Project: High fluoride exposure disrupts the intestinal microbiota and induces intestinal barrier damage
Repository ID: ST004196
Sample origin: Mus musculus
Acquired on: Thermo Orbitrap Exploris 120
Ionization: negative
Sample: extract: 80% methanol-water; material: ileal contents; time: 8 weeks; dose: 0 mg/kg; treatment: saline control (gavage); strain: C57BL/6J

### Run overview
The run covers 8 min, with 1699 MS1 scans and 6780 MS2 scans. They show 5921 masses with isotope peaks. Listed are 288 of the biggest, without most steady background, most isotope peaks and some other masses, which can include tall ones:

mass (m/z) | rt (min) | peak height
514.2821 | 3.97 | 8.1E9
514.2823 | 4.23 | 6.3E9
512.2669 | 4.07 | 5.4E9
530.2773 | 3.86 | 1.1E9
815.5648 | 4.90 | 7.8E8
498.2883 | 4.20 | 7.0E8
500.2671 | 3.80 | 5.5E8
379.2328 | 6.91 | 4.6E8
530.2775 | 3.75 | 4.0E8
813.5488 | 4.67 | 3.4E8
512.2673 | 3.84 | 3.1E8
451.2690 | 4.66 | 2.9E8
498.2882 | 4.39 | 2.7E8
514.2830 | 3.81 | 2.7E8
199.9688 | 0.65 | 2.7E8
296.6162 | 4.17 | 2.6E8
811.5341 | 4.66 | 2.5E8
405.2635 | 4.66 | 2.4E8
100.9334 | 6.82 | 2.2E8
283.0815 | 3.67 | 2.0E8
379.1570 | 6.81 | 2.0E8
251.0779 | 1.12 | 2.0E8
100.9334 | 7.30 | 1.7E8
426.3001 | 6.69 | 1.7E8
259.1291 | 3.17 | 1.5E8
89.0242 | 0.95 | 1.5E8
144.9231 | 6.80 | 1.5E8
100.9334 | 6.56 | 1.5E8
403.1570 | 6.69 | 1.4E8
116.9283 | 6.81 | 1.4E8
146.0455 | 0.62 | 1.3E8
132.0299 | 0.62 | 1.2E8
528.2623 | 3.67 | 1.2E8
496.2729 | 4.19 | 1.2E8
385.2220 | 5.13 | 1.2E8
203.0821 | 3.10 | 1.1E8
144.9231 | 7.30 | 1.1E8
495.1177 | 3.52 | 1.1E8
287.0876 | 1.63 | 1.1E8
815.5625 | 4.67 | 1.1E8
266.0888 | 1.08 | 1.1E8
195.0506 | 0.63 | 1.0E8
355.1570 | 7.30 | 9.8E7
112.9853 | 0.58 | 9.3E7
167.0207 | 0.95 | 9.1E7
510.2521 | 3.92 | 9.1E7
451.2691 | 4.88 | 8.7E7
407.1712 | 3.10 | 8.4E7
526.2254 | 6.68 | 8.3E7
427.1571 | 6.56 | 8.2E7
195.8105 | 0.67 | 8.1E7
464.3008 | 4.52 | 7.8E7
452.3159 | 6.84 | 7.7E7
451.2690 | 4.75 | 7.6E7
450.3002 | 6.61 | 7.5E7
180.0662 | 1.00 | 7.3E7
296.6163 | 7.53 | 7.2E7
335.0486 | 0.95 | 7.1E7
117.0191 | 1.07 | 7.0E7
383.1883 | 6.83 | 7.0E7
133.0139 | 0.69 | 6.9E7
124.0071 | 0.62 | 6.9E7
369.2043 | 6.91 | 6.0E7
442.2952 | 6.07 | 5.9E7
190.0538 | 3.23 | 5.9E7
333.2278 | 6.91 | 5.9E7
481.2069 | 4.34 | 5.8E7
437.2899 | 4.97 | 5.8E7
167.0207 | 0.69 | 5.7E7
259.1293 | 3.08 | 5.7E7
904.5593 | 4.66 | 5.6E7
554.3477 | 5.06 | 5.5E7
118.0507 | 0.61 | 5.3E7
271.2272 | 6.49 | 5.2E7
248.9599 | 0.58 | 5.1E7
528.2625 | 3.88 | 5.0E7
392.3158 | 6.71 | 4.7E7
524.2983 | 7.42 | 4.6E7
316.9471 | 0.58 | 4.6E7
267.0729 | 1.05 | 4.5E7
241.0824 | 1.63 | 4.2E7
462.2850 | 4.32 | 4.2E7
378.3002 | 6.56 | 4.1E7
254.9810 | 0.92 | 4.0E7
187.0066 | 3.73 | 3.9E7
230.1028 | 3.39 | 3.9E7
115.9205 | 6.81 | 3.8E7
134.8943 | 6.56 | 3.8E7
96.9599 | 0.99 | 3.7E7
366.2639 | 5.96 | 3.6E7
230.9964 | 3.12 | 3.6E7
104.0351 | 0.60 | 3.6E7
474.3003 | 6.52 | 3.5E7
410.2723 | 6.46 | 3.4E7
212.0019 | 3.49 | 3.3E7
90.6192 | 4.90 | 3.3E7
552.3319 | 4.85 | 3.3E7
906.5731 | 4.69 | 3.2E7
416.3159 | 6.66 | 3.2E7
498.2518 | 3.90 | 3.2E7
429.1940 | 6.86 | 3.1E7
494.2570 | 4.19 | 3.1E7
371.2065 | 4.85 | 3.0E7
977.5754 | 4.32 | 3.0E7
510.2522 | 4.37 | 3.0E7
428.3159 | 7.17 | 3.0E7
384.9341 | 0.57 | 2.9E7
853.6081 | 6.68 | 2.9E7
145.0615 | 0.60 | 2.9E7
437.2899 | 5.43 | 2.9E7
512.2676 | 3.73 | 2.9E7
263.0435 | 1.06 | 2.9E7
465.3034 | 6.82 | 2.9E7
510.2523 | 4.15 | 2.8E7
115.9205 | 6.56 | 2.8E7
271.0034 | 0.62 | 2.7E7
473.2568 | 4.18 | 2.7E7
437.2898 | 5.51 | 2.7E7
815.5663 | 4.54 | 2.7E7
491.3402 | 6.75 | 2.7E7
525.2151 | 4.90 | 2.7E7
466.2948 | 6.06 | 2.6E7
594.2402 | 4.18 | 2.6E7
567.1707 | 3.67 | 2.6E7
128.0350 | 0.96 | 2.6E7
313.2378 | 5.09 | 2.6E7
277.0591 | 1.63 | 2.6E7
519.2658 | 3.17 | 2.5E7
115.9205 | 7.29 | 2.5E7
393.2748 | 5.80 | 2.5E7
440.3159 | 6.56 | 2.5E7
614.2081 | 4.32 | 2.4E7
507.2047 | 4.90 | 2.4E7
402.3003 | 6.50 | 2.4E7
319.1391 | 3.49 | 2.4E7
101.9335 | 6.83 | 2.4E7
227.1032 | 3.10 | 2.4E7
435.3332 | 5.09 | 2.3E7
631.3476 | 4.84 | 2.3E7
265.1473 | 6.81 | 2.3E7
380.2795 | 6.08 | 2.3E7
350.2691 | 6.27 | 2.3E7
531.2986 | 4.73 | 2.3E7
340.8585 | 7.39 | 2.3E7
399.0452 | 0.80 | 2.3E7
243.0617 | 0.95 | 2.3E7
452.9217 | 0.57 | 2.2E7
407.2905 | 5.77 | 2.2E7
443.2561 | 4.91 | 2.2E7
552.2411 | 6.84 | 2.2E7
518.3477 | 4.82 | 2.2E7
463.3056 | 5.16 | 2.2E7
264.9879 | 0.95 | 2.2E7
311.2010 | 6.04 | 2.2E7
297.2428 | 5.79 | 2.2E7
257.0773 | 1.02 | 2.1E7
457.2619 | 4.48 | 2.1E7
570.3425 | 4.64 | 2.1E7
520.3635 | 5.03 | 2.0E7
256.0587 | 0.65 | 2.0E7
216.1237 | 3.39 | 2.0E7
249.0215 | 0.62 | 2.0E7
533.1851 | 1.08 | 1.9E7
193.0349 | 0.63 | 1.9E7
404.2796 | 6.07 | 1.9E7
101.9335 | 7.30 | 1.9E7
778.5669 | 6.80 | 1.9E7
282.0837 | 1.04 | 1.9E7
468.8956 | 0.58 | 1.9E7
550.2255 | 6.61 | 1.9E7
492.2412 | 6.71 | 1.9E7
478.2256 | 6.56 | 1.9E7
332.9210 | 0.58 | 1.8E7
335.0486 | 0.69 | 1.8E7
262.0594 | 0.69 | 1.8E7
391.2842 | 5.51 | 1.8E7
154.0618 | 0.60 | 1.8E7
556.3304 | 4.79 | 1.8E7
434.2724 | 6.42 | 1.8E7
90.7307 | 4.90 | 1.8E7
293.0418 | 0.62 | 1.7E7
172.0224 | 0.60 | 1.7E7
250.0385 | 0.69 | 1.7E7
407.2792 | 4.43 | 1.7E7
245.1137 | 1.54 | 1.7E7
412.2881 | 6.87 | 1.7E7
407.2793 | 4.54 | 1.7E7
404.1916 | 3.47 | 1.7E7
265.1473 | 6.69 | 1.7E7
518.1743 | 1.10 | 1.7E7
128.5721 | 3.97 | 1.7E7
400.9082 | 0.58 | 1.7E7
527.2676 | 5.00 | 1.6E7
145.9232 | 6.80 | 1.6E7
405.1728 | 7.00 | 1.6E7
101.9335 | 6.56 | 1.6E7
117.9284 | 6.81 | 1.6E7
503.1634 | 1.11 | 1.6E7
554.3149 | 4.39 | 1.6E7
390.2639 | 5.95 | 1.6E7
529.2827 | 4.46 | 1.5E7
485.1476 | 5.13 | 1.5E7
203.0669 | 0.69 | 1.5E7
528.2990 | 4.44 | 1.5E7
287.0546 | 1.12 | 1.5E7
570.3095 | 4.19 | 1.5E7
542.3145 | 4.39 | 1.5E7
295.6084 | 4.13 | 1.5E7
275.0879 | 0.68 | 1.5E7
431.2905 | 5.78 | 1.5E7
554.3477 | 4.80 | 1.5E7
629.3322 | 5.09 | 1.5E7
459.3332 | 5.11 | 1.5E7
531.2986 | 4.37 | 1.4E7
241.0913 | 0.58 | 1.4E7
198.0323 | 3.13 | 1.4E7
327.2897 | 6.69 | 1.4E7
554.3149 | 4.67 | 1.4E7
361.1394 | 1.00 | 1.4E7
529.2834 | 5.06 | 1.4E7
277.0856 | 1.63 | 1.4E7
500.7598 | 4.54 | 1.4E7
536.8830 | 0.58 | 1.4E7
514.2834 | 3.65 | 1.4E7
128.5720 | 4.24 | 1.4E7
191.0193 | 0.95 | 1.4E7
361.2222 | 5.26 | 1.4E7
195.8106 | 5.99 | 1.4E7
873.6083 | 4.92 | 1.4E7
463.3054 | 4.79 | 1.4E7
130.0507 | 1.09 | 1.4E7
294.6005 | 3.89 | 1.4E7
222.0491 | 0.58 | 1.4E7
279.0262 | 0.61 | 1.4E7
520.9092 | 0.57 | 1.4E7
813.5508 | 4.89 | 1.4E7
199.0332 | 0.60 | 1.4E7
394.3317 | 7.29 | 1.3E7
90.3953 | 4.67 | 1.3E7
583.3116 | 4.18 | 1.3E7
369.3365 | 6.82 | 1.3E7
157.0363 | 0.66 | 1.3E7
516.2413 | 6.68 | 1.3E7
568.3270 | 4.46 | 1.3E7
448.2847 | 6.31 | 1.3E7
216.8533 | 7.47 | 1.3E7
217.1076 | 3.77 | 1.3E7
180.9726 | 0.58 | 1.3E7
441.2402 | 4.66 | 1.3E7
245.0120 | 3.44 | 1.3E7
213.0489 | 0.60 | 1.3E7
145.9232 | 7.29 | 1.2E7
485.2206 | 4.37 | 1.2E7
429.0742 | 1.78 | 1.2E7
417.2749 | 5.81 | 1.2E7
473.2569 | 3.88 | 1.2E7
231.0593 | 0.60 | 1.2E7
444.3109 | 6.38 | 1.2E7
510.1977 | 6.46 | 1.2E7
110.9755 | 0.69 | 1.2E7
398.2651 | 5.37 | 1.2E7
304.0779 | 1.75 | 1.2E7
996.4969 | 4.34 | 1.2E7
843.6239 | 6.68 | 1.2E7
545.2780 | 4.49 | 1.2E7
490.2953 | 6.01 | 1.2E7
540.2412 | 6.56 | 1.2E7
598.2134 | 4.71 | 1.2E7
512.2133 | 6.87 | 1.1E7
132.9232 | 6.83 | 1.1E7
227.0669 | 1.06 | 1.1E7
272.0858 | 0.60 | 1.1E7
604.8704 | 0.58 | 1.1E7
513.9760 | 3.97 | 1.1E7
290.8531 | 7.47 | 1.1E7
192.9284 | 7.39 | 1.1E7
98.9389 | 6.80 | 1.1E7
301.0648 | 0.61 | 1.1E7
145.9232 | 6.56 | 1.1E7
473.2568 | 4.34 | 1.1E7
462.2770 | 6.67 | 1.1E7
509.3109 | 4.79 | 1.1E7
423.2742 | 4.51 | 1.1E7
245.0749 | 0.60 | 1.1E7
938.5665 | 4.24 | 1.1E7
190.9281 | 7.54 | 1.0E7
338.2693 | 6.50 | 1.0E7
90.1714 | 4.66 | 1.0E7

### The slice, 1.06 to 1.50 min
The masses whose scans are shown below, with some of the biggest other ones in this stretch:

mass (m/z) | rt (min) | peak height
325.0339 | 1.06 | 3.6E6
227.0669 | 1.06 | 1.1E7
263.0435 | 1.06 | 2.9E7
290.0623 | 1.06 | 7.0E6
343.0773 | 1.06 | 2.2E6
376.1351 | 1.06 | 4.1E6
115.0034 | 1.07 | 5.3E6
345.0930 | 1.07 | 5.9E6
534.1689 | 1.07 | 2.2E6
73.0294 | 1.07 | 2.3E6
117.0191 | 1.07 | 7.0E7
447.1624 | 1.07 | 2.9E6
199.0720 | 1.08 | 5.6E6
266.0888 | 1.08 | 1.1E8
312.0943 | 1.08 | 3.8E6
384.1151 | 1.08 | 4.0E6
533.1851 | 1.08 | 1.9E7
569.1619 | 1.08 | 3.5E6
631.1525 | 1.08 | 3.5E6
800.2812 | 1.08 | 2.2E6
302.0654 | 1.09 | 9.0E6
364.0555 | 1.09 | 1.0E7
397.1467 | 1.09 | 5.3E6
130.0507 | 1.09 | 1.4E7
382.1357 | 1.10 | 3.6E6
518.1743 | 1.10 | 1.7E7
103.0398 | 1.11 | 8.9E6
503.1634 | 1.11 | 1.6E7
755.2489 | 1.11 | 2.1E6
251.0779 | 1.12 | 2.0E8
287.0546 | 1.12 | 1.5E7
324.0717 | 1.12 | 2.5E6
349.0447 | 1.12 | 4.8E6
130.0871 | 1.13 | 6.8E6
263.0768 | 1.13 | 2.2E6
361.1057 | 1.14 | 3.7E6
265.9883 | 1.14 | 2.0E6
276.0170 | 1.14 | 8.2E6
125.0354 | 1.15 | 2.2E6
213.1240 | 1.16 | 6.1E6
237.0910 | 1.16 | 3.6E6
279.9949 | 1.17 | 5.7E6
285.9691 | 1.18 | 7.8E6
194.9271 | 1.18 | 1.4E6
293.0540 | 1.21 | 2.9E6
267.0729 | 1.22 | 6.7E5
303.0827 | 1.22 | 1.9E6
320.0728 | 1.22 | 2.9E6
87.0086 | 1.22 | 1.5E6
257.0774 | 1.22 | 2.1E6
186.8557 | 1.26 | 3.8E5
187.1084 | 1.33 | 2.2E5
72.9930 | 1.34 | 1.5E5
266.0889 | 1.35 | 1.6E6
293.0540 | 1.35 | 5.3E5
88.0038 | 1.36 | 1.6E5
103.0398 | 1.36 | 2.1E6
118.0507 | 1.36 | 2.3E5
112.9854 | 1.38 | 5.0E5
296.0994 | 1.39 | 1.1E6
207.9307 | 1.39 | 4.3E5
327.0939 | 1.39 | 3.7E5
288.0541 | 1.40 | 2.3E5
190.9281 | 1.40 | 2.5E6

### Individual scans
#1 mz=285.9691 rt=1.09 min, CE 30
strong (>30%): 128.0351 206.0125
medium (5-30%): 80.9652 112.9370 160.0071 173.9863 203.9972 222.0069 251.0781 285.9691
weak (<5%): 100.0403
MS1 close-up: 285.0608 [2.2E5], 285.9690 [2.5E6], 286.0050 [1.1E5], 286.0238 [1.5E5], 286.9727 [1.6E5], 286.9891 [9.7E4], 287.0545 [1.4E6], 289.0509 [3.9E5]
Mass differences fit SO3 to 206.0125. Ranked ion formulas (unconfirmed): C6H8NO8S2-, score 0.70. The first would be C6H9NO8S2 as [M-H]-. Under C6H8NO8S2-: fragments: 222.0069 C6H8NO6S-, 206.0125 C6H8NO5S-, 203.9972 C6H6NO5S-, 173.9863 C5H4NO4S-, 160.0071 C5H6NO3S-, 128.0351 C5H6NO3-, 112.9370 HO3S2-, 100.0403 C4H6NO2-, 80.9652 HO3S-.

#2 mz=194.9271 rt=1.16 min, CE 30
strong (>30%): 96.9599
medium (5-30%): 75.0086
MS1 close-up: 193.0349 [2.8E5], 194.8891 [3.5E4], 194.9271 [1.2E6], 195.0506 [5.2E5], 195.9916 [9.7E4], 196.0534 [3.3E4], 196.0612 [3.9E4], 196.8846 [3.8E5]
Likely inorganic or metal-containing ion. A better scan would help confirm this. Estimated probability 0.78.

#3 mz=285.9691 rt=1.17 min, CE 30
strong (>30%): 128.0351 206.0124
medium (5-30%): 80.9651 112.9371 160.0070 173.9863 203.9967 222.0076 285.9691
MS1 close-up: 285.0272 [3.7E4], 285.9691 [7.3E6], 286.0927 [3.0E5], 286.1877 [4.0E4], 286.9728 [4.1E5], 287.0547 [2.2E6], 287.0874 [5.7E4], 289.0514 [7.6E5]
Mass differences fit SO3 to 206.0124. Ranked ion formulas (unconfirmed): C6H8NO8S2-, score 0.72. The first would be C6H9NO8S2 as [M-H]-. Under C6H8NO8S2-: fragments: 222.0076 C6H8NO6S-, 206.0124 C6H8NO5S-, 203.9967 C6H6NO5S-, 173.9863 C5H4NO4S-, 160.0070 C5H6NO3S-, 128.0351 C5H6NO3-, 112.9371 HO3S2-, 80.9651 HO3S-.

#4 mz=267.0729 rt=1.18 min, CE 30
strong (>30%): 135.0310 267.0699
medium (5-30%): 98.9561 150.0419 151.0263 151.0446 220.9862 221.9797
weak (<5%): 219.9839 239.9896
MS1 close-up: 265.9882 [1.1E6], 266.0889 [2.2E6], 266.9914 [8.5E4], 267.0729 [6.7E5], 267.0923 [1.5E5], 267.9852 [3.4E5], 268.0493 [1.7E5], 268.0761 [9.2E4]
Mass differences fit C5H8O4 to 135.0310.

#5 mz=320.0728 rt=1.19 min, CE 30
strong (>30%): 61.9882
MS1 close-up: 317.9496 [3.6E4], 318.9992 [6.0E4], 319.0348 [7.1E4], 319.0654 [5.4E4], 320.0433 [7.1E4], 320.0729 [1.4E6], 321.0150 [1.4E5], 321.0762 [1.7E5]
Ranked ion formulas (unconfirmed): C10H14N3O9-, score 0.78.

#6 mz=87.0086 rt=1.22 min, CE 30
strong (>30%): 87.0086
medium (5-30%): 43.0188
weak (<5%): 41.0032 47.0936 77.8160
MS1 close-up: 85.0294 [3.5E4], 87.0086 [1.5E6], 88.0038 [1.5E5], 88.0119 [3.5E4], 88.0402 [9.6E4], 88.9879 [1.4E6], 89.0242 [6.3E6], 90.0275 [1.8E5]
Ion formula C3H3O3-; adduct and structure open. Estimated probability 1.00.
Peak formulas, by exact mass:
87.0086 C3H3O3- (precursor)
43.0188 C2H3O-
41.0032 C2HO-

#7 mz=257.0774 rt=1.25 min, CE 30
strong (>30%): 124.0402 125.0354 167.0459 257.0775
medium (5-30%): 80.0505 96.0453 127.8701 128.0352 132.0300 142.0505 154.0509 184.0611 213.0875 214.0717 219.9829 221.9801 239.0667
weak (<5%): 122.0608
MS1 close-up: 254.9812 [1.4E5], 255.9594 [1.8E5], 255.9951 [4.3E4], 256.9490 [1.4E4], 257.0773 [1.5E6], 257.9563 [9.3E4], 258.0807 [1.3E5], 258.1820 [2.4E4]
Level 3: C10H14N2O6 | [M-H]- | 5-Methyluridine or isomer | c1(=O)[nH]c(=O)c(C)cn1C1OC(CO)C(O)C1O. (Nucleosides, nucleotides, and analogues > Pyrimidine nucleosides).
Peak formulas, by exact mass:
257.0775 C10H13N2O6- (precursor)
214.0717 C9H12NO5-
184.0611 C8H10NO4-
167.0459 C7H7N2O3-
154.0509 C7H8NO3-
142.0505 C6H8NO3-
132.0300 C4H6NO4-
125.0354 C5H5N2O2-
124.0402 C6H6NO2-
122.0608 C7H8NO-
96.0453 C5H6NO-
80.0505 C5H6N-

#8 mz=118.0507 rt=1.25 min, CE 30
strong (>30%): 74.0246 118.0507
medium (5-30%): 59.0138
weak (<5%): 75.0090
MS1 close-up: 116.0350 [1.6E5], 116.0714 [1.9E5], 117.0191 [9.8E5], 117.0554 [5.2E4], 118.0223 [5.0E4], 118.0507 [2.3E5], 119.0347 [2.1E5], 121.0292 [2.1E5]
[M-H]- of C4H9NO3; best candidate, uncertain: threonine, CC(O)C(N)C(=O)O. Estimated probability 0.70. Likely class: Carboxylic acids and derivatives.
Chance of each structure for C4H9NO3 [M-H]-:
threonine, CC(O)C(N)C(=O)O, p=70%
not listed, p=30%
Peak formulas, by exact mass:
118.0507 C4H8NO3- (precursor)
75.0090 C2H3O3-
74.0246 C2H4NO2-
59.0138 C2H3O2-

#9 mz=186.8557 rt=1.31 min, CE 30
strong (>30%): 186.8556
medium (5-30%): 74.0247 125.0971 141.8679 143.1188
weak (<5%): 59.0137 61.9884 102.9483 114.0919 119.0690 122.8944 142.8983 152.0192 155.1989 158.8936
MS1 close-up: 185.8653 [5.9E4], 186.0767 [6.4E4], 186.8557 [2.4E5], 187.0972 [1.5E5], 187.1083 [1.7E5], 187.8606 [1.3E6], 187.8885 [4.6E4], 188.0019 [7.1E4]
Unassigned. The spectrum may be mixed.

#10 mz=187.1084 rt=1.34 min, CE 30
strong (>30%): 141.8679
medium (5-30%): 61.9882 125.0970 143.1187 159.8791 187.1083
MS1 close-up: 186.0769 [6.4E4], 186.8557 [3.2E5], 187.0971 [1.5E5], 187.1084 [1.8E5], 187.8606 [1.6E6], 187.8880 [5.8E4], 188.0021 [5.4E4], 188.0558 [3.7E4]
Ion formula C8H15N2O3-; adduct and structure open. Much of the strong signal is not assigned to this ion. The spectrum may be mixed.

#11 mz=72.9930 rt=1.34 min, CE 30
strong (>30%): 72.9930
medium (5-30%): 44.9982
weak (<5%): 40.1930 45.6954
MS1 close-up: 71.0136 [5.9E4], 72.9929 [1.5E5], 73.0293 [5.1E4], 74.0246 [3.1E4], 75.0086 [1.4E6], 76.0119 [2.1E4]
Ion formula C2HO3-; adduct and structure open. A better scan would help confirm this. Estimated probability 0.98.
Chance of each structure for C2H2O3 [M-H]-:
glyoxylate, O=CC(=O)O, p=19%
not listed, p=81%
Peak formulas, by exact mass:
72.9930 C2HO3- (precursor)
44.9982 CHO2-

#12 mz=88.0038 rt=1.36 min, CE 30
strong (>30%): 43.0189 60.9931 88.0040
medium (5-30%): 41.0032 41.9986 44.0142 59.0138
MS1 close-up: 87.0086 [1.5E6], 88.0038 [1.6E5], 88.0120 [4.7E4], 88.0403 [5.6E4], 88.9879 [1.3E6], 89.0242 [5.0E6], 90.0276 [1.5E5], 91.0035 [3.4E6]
Mass differences fit HCN to 60.9931, CO2 to 44.0142.

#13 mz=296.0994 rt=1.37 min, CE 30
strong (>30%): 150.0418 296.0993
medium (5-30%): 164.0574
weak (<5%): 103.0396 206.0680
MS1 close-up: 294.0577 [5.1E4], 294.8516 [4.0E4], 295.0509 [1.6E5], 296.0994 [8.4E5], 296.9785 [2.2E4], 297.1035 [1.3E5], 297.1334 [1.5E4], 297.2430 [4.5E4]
Likely formula C11H15N5O5 ([M-H]-, ion C11H14N5O5-). Estimated probability 0.99. Likely class: Purine nucleosides.
Peak formulas, by exact mass:
296.0993 C11H14N5O5- (precursor)
206.0680 C8H8N5O2-
164.0574 C6H6N5O-
150.0418 C5H4N5O-
103.0396 C4H7O3-

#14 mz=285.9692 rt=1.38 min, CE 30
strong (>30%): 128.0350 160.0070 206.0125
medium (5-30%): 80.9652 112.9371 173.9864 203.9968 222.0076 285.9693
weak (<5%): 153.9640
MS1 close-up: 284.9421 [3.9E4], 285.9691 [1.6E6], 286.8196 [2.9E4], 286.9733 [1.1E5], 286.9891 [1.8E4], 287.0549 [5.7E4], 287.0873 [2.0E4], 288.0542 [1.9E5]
Mass differences fit SO3 to 206.0125. Ranked ion formulas (unconfirmed): C6H8NO8S2-, score 0.72. The first would be C6H9NO8S2 as [M-H]-. Under C6H8NO8S2-: assigned product ions: 222.0076 C6H8NO6S-, 206.0125 C6H8NO5S-, 203.9968 C6H6NO5S-, 173.9864 C5H4NO4S-, 160.0070 C5H6NO3S-, 153.9640 C2H4NO3S2-, 128.0350 C5H6NO3-, 112.9371 HO3S2-, 80.9652 HO3S-.

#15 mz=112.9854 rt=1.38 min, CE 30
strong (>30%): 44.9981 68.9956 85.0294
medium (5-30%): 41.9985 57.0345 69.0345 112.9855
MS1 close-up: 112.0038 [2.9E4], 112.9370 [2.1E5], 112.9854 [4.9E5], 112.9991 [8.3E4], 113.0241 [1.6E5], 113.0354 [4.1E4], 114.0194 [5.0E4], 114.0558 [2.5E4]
Likely formula C2HF3O2 ([M-H]-, ion C2F3O2-).

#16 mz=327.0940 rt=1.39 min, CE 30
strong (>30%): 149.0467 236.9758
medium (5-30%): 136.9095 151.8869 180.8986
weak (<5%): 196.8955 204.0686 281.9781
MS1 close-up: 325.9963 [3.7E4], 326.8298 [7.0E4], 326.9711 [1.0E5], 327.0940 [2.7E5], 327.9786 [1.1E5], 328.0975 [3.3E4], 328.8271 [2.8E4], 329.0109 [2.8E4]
Ion formula C12H15N4O7-; adduct and structure open. Estimated probability 0.97.
Peak formulas, by exact mass:
149.0467 C6H5N4O-

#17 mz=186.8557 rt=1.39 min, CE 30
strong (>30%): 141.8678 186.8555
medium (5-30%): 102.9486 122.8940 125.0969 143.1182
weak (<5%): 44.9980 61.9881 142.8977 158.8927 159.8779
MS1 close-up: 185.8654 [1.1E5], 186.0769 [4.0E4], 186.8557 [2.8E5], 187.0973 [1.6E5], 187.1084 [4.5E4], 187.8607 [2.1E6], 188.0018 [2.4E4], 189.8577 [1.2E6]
Not annotated. The spectrum may be mixed.

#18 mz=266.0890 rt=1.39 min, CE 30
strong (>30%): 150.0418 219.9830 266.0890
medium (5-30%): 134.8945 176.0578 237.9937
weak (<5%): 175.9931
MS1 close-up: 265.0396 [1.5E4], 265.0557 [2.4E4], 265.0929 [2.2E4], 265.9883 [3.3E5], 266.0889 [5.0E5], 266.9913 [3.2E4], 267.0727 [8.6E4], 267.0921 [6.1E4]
[M-H]- of C10H13N5O4; best candidate, uncertain: 2'-Deoxyguanosine, N=c1nc(O)c2ncn(C3CC(O)C(CO)O3)c2[nH]1.

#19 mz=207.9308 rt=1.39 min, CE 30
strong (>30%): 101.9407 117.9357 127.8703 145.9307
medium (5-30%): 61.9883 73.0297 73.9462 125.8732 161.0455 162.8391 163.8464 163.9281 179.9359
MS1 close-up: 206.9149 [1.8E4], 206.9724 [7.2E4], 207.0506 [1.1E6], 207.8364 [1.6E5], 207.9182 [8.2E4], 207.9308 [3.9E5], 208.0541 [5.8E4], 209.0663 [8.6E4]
Likely inorganic or metal-containing ion. Estimated probability 0.80.

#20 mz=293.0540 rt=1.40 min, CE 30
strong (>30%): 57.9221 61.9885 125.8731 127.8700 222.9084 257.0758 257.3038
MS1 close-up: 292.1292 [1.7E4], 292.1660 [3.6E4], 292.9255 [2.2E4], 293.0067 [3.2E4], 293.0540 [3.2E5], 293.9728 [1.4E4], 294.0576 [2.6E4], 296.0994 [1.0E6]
Ion formula C10H14ClN2O6-; adduct and structure open. A better scan would help confirm this.

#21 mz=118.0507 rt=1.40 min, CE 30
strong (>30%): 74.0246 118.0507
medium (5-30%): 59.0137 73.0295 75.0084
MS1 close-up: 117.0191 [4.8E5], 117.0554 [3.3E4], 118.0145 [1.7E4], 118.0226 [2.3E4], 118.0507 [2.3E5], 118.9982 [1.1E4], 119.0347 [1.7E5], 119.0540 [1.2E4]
[M-H]- of C4H9NO3; best candidate, uncertain: threonine, CC(O)C(N)C(=O)O. Estimated probability 0.70. Likely class: Carboxylic acids and derivatives.
Chance of each structure for C4H9NO3 [M-H]-:
threonine, CC(O)C(N)C(=O)O, p=70%
not listed, p=30%
Peak formulas, by exact mass:
118.0507 C4H8NO3- (precursor)
75.0084 C2H3O3-
74.0246 C2H4NO2-
73.0295 C3H5O2-
59.0137 C2H3O2-

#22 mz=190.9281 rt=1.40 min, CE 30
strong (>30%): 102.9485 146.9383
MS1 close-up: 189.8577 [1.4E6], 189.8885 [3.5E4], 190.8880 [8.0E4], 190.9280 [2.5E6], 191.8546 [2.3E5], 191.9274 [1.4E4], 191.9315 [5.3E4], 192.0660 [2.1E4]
Likely inorganic or metal-containing ion. Estimated probability 0.80.

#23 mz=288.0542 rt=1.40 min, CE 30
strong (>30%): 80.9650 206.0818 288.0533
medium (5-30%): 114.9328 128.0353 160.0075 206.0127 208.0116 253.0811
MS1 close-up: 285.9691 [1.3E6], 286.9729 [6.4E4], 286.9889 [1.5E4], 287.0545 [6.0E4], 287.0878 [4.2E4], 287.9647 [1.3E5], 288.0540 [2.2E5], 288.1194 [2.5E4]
Best ion formula, uncertain: C11H14NO6S-. Estimated probability 0.51.
Peak formulas, by exact mass:
288.0533 C11H14NO6S- (precursor)
206.0818 C11H12NO3-
206.0127 C6H8NO5S-
160.0075 C5H6NO3S-
128.0353 C5H6NO3-
80.9650 HO3S-

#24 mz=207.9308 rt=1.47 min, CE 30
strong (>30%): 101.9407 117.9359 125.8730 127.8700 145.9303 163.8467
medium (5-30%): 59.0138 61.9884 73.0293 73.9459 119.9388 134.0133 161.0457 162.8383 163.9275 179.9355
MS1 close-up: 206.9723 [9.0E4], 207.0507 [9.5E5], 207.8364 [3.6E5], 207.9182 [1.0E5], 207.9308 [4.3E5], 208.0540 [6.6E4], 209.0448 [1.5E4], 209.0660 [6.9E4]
Likely inorganic or metal-containing ion. Estimated probability 0.80. The spectrum may be mixed.

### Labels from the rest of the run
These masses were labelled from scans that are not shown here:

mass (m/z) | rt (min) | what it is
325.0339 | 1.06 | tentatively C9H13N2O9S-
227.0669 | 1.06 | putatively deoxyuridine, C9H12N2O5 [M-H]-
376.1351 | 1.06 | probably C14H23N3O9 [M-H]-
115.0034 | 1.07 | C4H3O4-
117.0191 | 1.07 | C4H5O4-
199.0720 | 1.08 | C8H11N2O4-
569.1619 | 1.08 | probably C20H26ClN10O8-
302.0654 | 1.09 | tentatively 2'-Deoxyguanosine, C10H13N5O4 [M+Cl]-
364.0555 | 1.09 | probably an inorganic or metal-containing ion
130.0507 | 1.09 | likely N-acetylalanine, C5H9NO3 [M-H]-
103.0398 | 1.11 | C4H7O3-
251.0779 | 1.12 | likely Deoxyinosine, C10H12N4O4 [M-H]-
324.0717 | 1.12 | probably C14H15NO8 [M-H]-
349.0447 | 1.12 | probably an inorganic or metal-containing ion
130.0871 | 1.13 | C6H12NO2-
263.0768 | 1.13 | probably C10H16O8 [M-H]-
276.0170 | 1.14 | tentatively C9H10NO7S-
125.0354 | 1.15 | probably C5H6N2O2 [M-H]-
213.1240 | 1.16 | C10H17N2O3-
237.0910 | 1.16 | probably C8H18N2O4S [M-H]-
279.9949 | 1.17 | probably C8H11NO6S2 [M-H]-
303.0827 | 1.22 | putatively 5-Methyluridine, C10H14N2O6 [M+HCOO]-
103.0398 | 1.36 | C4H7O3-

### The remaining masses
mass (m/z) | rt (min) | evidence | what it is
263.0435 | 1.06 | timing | probably [M+Cl]- of the molecule that gives 227.0669 (putatively deoxyuridine)
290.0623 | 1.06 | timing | probably [M+NO3]- of the molecule that gives 227.0669 (putatively deoxyuridine)
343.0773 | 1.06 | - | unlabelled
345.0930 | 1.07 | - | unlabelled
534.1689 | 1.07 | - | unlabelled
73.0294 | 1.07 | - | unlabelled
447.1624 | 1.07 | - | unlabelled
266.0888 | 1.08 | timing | probably [M-H]- of the molecule that gives 302.0654 (tentatively 2'-Deoxyguanosine)
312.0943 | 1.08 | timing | probably [M+HCOO]- of the molecule that gives 302.0654 (tentatively 2'-Deoxyguanosine)
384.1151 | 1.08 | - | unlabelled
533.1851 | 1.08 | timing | probably [2M-H]- of the molecule that gives 302.0654 (tentatively 2'-Deoxyguanosine)
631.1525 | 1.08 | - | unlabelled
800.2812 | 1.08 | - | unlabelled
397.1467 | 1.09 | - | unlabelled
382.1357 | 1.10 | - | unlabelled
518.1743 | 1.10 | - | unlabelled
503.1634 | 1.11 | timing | probably [2M-H]- of the molecule that gives 251.0779 (likely Deoxyinosine)
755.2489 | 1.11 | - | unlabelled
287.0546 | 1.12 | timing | probably [M+Cl]- of the molecule that gives 251.0779 (likely Deoxyinosine)
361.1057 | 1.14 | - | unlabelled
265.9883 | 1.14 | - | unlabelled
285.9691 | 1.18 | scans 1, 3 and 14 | unlabelled
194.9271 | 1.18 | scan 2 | probably an inorganic or metal-containing ion
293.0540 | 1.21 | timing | probably [M+Cl]- of the molecule that gives 303.0827 (putatively 5-Methyluridine)
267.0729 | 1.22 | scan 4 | unlabelled
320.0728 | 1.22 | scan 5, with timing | probably [M+NO3]- of the molecule that gives 303.0827 (putatively 5-Methyluridine)
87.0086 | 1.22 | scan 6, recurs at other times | C3H3O3- (perhaps background, or a peak's tail)
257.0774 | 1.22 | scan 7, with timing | probably [M-H]- of the molecule that gives 303.0827 (putatively 5-Methyluridine)
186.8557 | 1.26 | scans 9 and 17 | unlabelled
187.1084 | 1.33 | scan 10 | probably C8H15N2O3- (the spectrum may be mixed)
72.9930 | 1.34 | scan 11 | probably C2HO3-
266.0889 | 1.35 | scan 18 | tentatively 2'-Deoxyguanosine, C10H13N5O4 [M-H]-
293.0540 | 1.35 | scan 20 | probably C10H14ClN2O6-
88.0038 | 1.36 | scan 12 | unlabelled
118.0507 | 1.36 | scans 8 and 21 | tentatively threonine, C4H9NO3 [M-H]-
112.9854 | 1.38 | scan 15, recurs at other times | probably C2HF3O2 [M-H]- (perhaps background, or a peak's tail)
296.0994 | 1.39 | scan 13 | probably C11H15N5O5 [M-H]-
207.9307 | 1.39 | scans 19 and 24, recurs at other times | probably an inorganic or metal-containing ion (perhaps background, or a peak's tail)
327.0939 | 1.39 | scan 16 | C12H15N4O7-
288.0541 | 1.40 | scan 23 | tentatively C11H14NO6S-
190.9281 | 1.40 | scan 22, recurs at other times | probably an inorganic or metal-containing ion (perhaps background, or a peak's tail)

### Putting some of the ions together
- At 1.06 min, 3 masses probably come from one molecule, putatively deoxyuridine (C9H12N2O5): 227.0669 [M-H]-, 263.0435 [M+Cl]- and 290.0623 [M+NO3]-.
- At 1.09 min, 4 masses probably come from one molecule, tentatively 2'-Deoxyguanosine (C10H13N5O4): 302.0654 [M+Cl]-, 266.0888 [M-H]-, 312.0943 [M+HCOO]- and 533.1851 [2M-H]-.
- At 1.12 min, 3 masses probably come from one molecule, likely Deoxyinosine (C10H12N4O4): 251.0779 [M-H]-, 287.0546 [M+Cl]- and 503.1634 [2M-H]-.
- At 1.22 min, 4 masses probably come from one molecule, putatively 5-Methyluridine (C10H14N2O6): 303.0827 [M+HCOO]-, 257.0774 [M-H]-, 293.0540 [M+Cl]- and 320.0728 [M+NO3]-.